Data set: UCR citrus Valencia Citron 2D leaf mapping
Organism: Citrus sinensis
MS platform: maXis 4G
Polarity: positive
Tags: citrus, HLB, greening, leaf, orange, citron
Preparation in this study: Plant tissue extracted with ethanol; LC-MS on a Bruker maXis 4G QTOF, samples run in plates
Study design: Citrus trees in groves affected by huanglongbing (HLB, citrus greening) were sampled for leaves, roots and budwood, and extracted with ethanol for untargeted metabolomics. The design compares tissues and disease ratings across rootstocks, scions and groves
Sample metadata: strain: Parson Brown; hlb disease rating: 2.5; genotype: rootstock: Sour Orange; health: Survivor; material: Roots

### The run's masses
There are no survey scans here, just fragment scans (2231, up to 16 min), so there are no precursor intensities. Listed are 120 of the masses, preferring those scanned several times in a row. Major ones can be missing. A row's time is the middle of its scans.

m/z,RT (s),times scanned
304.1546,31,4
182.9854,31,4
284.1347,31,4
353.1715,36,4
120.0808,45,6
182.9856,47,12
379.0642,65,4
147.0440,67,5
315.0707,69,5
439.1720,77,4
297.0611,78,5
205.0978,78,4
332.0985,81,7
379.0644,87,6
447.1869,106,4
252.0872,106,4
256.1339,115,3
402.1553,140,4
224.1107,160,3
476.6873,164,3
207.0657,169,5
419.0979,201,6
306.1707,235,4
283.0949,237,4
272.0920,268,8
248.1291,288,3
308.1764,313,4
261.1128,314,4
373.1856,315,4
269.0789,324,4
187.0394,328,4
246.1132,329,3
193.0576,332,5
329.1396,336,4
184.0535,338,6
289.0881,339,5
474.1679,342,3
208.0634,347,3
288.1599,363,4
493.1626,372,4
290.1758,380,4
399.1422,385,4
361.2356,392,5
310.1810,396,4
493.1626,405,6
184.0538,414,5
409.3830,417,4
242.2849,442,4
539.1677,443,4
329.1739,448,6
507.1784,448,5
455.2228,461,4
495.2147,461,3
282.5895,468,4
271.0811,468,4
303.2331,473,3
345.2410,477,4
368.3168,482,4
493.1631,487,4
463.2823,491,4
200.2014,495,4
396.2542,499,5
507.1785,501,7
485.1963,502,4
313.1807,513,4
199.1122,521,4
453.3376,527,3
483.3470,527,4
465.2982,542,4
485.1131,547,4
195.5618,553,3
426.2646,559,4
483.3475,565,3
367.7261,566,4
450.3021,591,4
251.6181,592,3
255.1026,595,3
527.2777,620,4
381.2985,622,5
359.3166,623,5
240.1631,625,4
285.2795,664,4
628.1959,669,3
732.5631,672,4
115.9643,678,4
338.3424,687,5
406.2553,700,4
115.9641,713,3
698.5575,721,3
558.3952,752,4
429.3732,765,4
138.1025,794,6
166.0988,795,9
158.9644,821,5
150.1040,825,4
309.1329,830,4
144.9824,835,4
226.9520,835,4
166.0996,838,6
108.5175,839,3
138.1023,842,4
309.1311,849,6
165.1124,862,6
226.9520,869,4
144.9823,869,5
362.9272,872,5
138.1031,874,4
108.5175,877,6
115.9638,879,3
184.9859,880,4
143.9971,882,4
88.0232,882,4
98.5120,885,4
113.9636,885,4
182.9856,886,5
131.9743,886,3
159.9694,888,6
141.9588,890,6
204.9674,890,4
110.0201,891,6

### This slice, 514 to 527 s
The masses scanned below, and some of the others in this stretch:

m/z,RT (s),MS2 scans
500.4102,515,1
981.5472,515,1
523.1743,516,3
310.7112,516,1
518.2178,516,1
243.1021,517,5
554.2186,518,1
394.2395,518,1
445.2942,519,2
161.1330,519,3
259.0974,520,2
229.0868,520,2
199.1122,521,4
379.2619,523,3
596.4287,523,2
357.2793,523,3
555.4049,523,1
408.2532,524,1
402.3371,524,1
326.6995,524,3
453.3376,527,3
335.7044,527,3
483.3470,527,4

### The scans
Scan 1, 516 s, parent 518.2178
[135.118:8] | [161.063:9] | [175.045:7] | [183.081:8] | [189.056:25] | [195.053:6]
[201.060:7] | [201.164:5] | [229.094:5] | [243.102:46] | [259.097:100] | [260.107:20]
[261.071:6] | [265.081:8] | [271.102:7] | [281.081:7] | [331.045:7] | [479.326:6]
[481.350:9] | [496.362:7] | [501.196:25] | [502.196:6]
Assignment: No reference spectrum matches. No confident formula. Mass differences fit NH3 to 501.196. Small ions: 135.118 C10H15+.

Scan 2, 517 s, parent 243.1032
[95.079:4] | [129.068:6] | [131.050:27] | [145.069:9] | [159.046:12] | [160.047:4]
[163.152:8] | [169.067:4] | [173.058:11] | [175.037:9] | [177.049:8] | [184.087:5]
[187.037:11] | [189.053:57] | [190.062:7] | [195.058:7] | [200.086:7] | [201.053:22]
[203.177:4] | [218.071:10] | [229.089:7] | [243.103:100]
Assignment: Tentative composition C15H15O3+.

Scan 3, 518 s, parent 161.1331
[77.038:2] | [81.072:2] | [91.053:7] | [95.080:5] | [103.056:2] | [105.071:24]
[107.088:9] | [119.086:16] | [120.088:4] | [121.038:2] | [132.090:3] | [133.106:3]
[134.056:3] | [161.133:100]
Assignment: Ion formula C12H17+; adduct and structure open. A better scan would help confirm this.
Peak assignments:
  m/z 161.133 precursor
  m/z 119.086 C9H11+ loss of C3H6
  m/z 105.071 C8H9+ loss of C4H8
  m/z 103.056 C8H7+ loss of C4H10
  m/z 91.053 C7H7+ loss of C5H10
  m/z 77.038 C6H5+ loss of C6H12
Structure candidates for C12H18O [M+H-H2O]+, most likely first:
  1-ethenyl-2-methyl-5-prop-1-en-2-ylcyclohex-2-en-1-ol, C=CC1(O)CC(C(=C)C)CC=C1C 12%
  CC1(C)C2CC=C(C3(O)CC3)C1C2 6%
  3-(6,6-dimethyl-2-bicyclo[3.1.1]hept-2-enyl)prop-2-en-1-ol, CC1(C)C2CC=C(C=CCO)C1C2 3%
  4,7-dimethyl-2,3,4,4a,5,6-hexahydronaphthalen-2-ol, CC1=CC2=CC(O)CC(C)C2CC1 3%
  other 76%

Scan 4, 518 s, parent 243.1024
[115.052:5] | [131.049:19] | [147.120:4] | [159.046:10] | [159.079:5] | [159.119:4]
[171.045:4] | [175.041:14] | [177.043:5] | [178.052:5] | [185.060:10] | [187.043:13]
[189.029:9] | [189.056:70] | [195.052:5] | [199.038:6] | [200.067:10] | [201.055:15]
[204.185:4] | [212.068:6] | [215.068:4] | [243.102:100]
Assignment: Ion formula C15H15O3+; adduct and structure open.
Peak assignments:
  m/z 243.102 precursor
  m/z 201.055 C12H9O3+ loss of C3H6
  m/z 199.038 C12H7O3+ loss of C3H8
  m/z 189.056 C11H9O3+ loss of C4H6
  m/z 185.060 C12H9O2+ loss of C3H6O
  m/z 175.041 C10H7O3+ loss of C5H8
  m/z 171.045 C11H7O2+ loss of C4H8O
  m/z 159.119 C12H15+ loss of C3O3
  m/z 159.046 C10H7O2+ loss of C5H8O
  m/z 131.049 C9H7O+
Structure candidates, most likely first:
  Auraptenol, C=C(C)C(O)Cc1c(OC)ccc2ccc(=O)oc12 as [M+H-H2O]+ 18%
  Meranzin, COc1ccc2ccc(=O)oc2c1CC(O)C(C)(C)O as [M+H-2H2O]+ 7%
  other 75%

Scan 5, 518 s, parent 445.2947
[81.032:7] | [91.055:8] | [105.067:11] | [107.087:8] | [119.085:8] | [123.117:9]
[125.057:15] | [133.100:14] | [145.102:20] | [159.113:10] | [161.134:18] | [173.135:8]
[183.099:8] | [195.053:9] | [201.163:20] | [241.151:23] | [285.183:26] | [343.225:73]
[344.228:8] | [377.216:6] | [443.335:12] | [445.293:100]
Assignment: C25H42NaO5+; most likely C25H42O5 as [M+Na]+. No structure assigned. Likely class: Prenol lipids. A better scan would help confirm this.
Peak assignments:
  m/z 445.293 precursor
  m/z 285.183 C17H26NaO2+
  m/z 183.099 C8H16NaO3+
  m/z 161.134 C12H17+
  m/z 145.102 C11H13+
  m/z 125.057 C5H10NaO2+
  m/z 123.117 C9H15+
  m/z 107.087 C8H11+
  m/z 91.055 C7H7+
  m/z 81.032 C3H6NaO+

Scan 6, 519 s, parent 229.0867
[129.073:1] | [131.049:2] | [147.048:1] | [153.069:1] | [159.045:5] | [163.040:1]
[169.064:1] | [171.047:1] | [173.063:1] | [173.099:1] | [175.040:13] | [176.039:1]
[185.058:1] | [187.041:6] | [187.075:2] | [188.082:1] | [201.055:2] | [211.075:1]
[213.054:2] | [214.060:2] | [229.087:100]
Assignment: C14H13O3+; most likely C14H12O3 as [M+H]+. No structure assigned.
Peak assignments:
  m/z 229.087 precursor
  m/z 213.054 C13H9O3+ loss of CH4
  m/z 211.075 C14H11O2+ loss of H2O
  m/z 201.055 C12H9O3+ loss of C2H4
  m/z 187.075 C12H11O2+ loss of C2H2O
  m/z 187.041 C11H7O3+ loss of C3H6
  m/z 175.040 C10H7O3+ loss of C4H6
  m/z 169.064 C12H9O+ loss of C2H4O2
  m/z 163.040 C9H7O3+ loss of C5H6
  m/z 159.045 C10H7O2+ loss of C4H6O
  m/z 131.049 C9H7O+ loss of C5H6O2
Structure candidates for C14H12O3 [M+H]+, most likely first:
  Seselin, CC1(C)C=Cc2c(ccc3ccc(=O)oc23)O1 19%
  Xanthyletin, CC1(C)C=Cc2cc3ccc(=O)oc3cc2O1 11%
  other 70%

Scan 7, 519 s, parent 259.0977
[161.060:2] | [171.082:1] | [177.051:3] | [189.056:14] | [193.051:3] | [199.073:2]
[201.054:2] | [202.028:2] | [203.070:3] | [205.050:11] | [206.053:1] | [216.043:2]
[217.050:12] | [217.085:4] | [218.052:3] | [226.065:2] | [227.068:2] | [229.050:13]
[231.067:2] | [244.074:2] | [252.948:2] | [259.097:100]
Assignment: C15H15O4+; most likely C15H14O4 as [M+H]+. No structure assigned.
Peak assignments:
  m/z 259.097 precursor
  m/z 231.067 C13H11O4+ loss of C2H4
  m/z 229.050 C13H9O4+ loss of C2H6
  m/z 217.085 C13H13O3+ loss of C2H2O
  m/z 217.050 C12H9O4+ loss of C3H6
  m/z 205.050 C11H9O4+ loss of C4H6
  m/z 203.070 C12H11O3+ loss of C3H4O
  m/z 201.054 C12H9O3+ loss of C3H6O
  m/z 193.051 C10H9O4+ loss of C5H6
  m/z 189.056 C11H9O3+ loss of C4H6O
  m/z 171.082 C12H11O+ loss of C3H4O3
  m/z 161.060 C10H9O2+ loss of C5H6O2

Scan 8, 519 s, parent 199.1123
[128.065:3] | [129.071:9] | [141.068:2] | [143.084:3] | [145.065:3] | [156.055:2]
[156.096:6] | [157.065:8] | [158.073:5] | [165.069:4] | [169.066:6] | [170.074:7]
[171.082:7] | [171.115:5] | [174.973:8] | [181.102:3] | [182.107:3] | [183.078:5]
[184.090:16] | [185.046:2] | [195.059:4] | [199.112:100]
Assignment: Ion formula C14H15O+; adduct and structure open.
Peak assignments:
  m/z 199.112 precursor
  m/z 181.102 C14H13+ loss of H2O
  m/z 171.082 C12H11O+ loss of C2H4
  m/z 169.066 C12H9O+ loss of C2H6
  m/z 165.069 C13H9+
  m/z 157.065 C11H9O+ loss of C3H6
  m/z 145.065 C10H9O+ loss of C4H6
  m/z 129.071 C10H9+ loss of C4H6O
Structure candidates, most likely first:
  5-(2-hydroxyethyl)-2,4,6-trimethylinden-1-one, CC1=Cc2c(cc(C)c(CCO)c2C)C1=O as [M+H-H2O]+ 9%
  6-(2-hydroxyethyl)-2,5,7-trimethyl-1H-inden-1-one, CC1=Cc2cc(C)c(CCO)c(C)c2C1=O as [M+H-H2O]+ 6%
  5-methyl-1,2,3,4-tetrahydrofluoren-9-one, Cc1cccc2c1C1=C(CCCC1)C2=O as [M+H]+ 6%
  1-ethyl-3a,4-dihydro-3H-cyclopenta[a]inden-2-one, CCC1=C2c3ccccc3CC2CC1=O as [M+H]+ 4%
  other 75%

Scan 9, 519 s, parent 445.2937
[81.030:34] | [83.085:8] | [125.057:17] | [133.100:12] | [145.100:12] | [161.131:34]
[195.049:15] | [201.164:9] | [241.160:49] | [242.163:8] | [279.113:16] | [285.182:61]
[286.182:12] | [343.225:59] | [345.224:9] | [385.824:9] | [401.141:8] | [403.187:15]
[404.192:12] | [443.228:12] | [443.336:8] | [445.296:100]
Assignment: C25H42NaO5+; most likely C25H42O5 as [M+Na]+. No structure assigned. Likely class: Prenol lipids.
Peak assignments:
  m/z 445.296 precursor
  m/z 285.182 C17H26NaO2+
  m/z 241.160 C17H21O+
  m/z 201.164 C15H21+
  m/z 125.057 C5H10NaO2+
  m/z 83.085 C6H11+

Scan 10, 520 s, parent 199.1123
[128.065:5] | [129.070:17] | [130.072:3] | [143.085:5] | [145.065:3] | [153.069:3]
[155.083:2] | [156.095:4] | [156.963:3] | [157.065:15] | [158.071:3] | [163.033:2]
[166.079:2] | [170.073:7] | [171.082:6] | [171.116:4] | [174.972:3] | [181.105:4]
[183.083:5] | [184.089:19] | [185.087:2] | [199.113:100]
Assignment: Ion formula C14H15O+; adduct and structure open.
Peak assignments:
  m/z 199.113 precursor
  m/z 171.082 C12H11O+ loss of C2H4
  m/z 157.065 C11H9O+ loss of C3H6
  m/z 153.069 C12H9+ loss of C2H6O
  m/z 145.065 C10H9O+ loss of C4H6
  m/z 143.085 C11H11+ loss of C3H4O
  m/z 129.070 C10H9+ loss of C4H6O

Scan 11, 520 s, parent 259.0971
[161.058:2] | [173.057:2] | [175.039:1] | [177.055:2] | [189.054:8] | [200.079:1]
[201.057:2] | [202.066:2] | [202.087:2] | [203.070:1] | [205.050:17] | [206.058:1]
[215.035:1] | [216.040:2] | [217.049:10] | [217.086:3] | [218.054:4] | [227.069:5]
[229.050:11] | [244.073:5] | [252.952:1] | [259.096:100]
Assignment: C15H15O4+; most likely C15H14O4 as [M+H]+. No structure assigned.
Peak assignments:
  m/z 259.096 precursor
  m/z 229.050 C13H9O4+ loss of C2H6
  m/z 227.069 C14H11O3+ loss of CH4O
  m/z 217.086 C13H13O3+ loss of C2H2O
  m/z 217.049 C12H9O4+ loss of C3H6
  m/z 215.035 C12H7O4+ loss of C3H8
  m/z 205.050 C11H9O4+ loss of C4H6
  m/z 203.070 C12H11O3+ loss of C3H4O
  m/z 201.057 C12H9O3+ loss of C3H6O
  m/z 189.054 C11H9O3+ loss of C4H6O
  m/z 177.055 C10H9O3+ loss of C5H6O
  m/z 175.039 C10H7O3+ loss of C5H8O

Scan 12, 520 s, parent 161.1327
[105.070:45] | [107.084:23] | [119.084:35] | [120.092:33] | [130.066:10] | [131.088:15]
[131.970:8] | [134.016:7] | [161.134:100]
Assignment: Ion formula C12H17+; adduct and structure open.

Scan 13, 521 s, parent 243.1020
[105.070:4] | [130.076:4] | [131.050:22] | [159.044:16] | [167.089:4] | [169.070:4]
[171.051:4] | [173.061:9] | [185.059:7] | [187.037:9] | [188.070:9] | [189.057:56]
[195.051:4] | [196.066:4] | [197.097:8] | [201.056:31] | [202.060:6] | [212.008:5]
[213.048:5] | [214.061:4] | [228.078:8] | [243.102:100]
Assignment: Ion formula C15H15O3+; adduct and structure open. Likely class: Coumarins and derivatives.
Peak assignments:
  m/z 243.102 precursor
  m/z 201.056 C12H9O3+ loss of C3H6
  m/z 197.097 C14H13O+ loss of CH2O2
  m/z 189.057 C11H9O3+ loss of C4H6
  m/z 173.061 C11H9O2+ loss of C4H6O
  m/z 159.044 C10H7O2+ loss of C5H8O
  m/z 131.050 C9H7O+
  m/z 105.070 C8H9+
Structure candidates, most likely first:
  Auraptenol, C=C(C)C(O)Cc1c(OC)ccc2ccc(=O)oc12 as [M+H-H2O]+ 9%
  Meranzin, COc1ccc2ccc(=O)oc2c1CC(O)C(C)(C)O as [M+H-2H2O]+ 6%
  other 85%

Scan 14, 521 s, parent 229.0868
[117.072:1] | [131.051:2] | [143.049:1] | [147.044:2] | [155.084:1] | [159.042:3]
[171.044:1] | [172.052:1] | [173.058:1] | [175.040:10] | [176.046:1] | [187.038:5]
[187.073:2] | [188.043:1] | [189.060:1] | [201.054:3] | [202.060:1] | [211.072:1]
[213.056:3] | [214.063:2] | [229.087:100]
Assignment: C14H13O3+; most likely C14H12O3 as [M+H]+. No structure assigned.
Peak assignments:
  m/z 229.087 precursor
  m/z 213.056 C13H9O3+ loss of CH4
  m/z 201.054 C12H9O3+ loss of C2H4
  m/z 187.038 C11H7O3+ loss of C3H6
  m/z 175.040 C10H7O3+ loss of C4H6
  m/z 171.044 C11H7O2+ loss of C3H6O
  m/z 147.044 C9H7O2+ loss of C5H6O
  m/z 143.049 C10H7O+ loss of C4H6O2
  m/z 131.051 C9H7O+ loss of C5H6O2
Structure candidates for C14H12O3 [M+H]+, most likely first:
  Seselin, CC1(C)C=Cc2c(ccc3ccc(=O)oc23)O1 19%
  Xanthyletin, CC1(C)C=Cc2cc3ccc(=O)oc3cc2O1 11%
  other 70%

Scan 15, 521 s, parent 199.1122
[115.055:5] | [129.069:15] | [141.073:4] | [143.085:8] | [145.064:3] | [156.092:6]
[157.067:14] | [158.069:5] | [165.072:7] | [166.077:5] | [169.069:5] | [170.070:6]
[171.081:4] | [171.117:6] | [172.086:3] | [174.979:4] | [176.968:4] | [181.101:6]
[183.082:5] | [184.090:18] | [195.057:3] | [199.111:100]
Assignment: Ion formula C14H15O+; adduct and structure open.
Peak assignments:
  m/z 199.111 precursor
  m/z 183.082 C13H11O+ loss of CH4
  m/z 181.101 C14H13+ loss of H2O
  m/z 171.117 C13H15+ loss of CO
  m/z 171.081 C12H11O+ loss of C2H4
  m/z 165.072 C13H9+
  m/z 145.064 C10H9O+ loss of C4H6
  m/z 143.085 C11H11+ loss of C3H4O
  m/z 129.069 C10H9+ loss of C4H6O
  m/z 115.055 C9H7+ loss of C5H8O

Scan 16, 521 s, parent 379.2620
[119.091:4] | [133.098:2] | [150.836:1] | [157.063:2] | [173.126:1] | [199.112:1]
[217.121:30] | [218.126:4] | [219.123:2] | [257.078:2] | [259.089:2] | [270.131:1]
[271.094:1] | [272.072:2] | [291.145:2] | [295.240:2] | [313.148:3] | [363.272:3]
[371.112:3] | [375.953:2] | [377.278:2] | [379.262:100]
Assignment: Ion formula C24H36NaO2+; adduct and structure open. This ion alone may not settle the call.
Peak assignments:
  m/z 379.262 precursor
  m/z 217.121 C12H18NaO2+
  m/z 199.112 C14H15O+
  m/z 157.063 C9H10NaO+

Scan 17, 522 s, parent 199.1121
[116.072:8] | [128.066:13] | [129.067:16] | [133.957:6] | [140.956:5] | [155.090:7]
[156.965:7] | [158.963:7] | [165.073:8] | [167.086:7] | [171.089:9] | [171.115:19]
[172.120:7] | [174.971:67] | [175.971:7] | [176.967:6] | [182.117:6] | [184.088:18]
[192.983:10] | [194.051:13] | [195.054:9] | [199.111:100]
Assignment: Ion formula C14H15O+; adduct and structure open. A better scan would help confirm this.

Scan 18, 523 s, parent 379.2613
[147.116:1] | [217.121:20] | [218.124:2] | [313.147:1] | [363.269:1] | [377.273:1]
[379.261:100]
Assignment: Ion formula C24H36NaO2+; adduct and structure open. This ion alone may not settle the call.
Peak assignments:
  m/z 379.261 precursor
  m/z 217.121 C12H18NaO2+

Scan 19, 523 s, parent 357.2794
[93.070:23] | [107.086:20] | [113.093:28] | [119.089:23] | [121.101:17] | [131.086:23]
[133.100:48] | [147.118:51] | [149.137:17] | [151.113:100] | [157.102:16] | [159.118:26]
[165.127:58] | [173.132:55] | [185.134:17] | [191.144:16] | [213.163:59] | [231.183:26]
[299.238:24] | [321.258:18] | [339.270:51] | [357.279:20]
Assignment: Ion formula C24H37O2+; adduct and structure open.
Peak assignments:
  m/z 357.279 precursor
  m/z 339.270 C24H35O+ loss of H2O
  m/z 321.258 C24H33+ loss of 2 H2O
  m/z 299.238 C21H31O+ loss of C3H6O
  m/z 213.163 C16H21+
  m/z 191.144 C13H19O+
  m/z 185.134 C14H17+
  m/z 173.132 C13H17+
  m/z 165.127 C11H17O+
  m/z 159.118 C12H15+
  m/z 157.102 C12H13+
  m/z 151.113 C10H15O+
  m/z 147.118 C11H15+
  m/z 131.086 C10H11+
  m/z 121.101 C9H13+
  m/z 107.086 C8H11+
  m/z 93.070 C7H9+

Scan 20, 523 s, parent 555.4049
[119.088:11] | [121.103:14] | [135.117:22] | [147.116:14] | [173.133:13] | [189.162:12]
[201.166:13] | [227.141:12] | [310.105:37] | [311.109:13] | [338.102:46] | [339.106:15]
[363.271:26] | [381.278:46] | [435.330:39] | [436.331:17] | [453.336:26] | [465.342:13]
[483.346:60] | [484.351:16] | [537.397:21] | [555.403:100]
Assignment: Tentative composition C35H55O5+. A better scan would help confirm this.
Peak assignments:
  m/z 555.403 precursor
  m/z 537.397 C35H53O4+ loss of H2O
  m/z 483.346 C31H47O4+ loss of C4H8O
  m/z 465.342 C31H45O3+ loss of C4H10O2
  m/z 453.336 C30H45O3+
  m/z 435.330 C30H43O2+
  m/z 381.278 C26H37O2+
  m/z 363.271 C26H35O+
  m/z 201.166 C15H21+
  m/z 173.133 C13H17+
  m/z 147.116 C11H15+
  m/z 135.117 C10H15+
  m/z 121.103 C9H13+

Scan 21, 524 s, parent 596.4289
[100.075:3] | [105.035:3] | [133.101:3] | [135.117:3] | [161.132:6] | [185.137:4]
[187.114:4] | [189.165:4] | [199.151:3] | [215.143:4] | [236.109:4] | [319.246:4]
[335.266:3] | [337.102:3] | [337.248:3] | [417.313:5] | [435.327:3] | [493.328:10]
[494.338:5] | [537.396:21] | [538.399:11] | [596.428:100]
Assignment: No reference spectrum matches. No confident formula. Small ions: 135.117 C10H15+.

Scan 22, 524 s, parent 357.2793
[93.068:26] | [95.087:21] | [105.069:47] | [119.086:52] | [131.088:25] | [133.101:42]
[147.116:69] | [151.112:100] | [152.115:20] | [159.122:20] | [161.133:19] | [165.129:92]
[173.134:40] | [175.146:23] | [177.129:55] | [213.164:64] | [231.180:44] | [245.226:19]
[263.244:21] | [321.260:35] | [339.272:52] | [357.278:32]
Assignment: Ion formula C24H37O2+; adduct and structure open.
Peak assignments:
  m/z 357.278 precursor
  m/z 339.272 C24H35O+ loss of H2O
  m/z 321.260 C24H33+ loss of 2 H2O
  m/z 245.226 C18H29+
  m/z 213.164 C16H21+
  m/z 177.129 C12H17O+
  m/z 173.134 C13H17+
  m/z 165.129 C11H17O+
  m/z 161.133 C12H17+
  m/z 151.112 C10H15O+
  m/z 147.116 C11H15+
  m/z 133.101 C10H13+
  m/z 119.086 C9H11+
  m/z 105.069 C8H9+
  m/z 95.087 C7H11+

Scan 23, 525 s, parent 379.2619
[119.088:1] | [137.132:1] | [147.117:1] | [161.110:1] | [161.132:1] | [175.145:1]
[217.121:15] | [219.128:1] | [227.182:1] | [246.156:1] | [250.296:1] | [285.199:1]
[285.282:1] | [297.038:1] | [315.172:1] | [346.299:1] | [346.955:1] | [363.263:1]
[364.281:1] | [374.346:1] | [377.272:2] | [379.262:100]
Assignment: Ion formula C24H36NaO2+; adduct and structure open. This ion alone may not settle the call.
Peak assignments:
  m/z 379.262 precursor
  m/z 217.121 C12H18NaO2+
  m/z 147.117 C11H15+

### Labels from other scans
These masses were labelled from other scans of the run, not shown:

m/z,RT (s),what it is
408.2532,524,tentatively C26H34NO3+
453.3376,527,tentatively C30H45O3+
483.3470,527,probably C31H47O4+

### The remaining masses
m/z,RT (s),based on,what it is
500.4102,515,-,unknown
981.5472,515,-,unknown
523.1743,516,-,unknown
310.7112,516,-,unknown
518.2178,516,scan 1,unknown
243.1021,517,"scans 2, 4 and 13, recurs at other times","tentatively C15H15O3+ (perhaps background, or a peak's tail)"
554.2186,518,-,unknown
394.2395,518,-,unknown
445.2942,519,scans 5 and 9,probably C25H42O5 [M+Na]+
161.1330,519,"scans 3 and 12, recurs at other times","probably C12H17+ (perhaps background, or a peak's tail)"
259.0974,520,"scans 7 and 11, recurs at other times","probably C15H14O4 [M+H]+ (perhaps background, or a peak's tail)"
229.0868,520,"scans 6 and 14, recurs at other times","probably C14H12O3 [M+H]+ (perhaps background, or a peak's tail)"
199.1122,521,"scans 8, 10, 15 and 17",C14H15O+
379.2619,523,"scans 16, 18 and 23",probably C24H36NaO2+
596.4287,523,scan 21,unknown
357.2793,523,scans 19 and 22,C24H37O2+
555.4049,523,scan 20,tentatively C35H55O5+
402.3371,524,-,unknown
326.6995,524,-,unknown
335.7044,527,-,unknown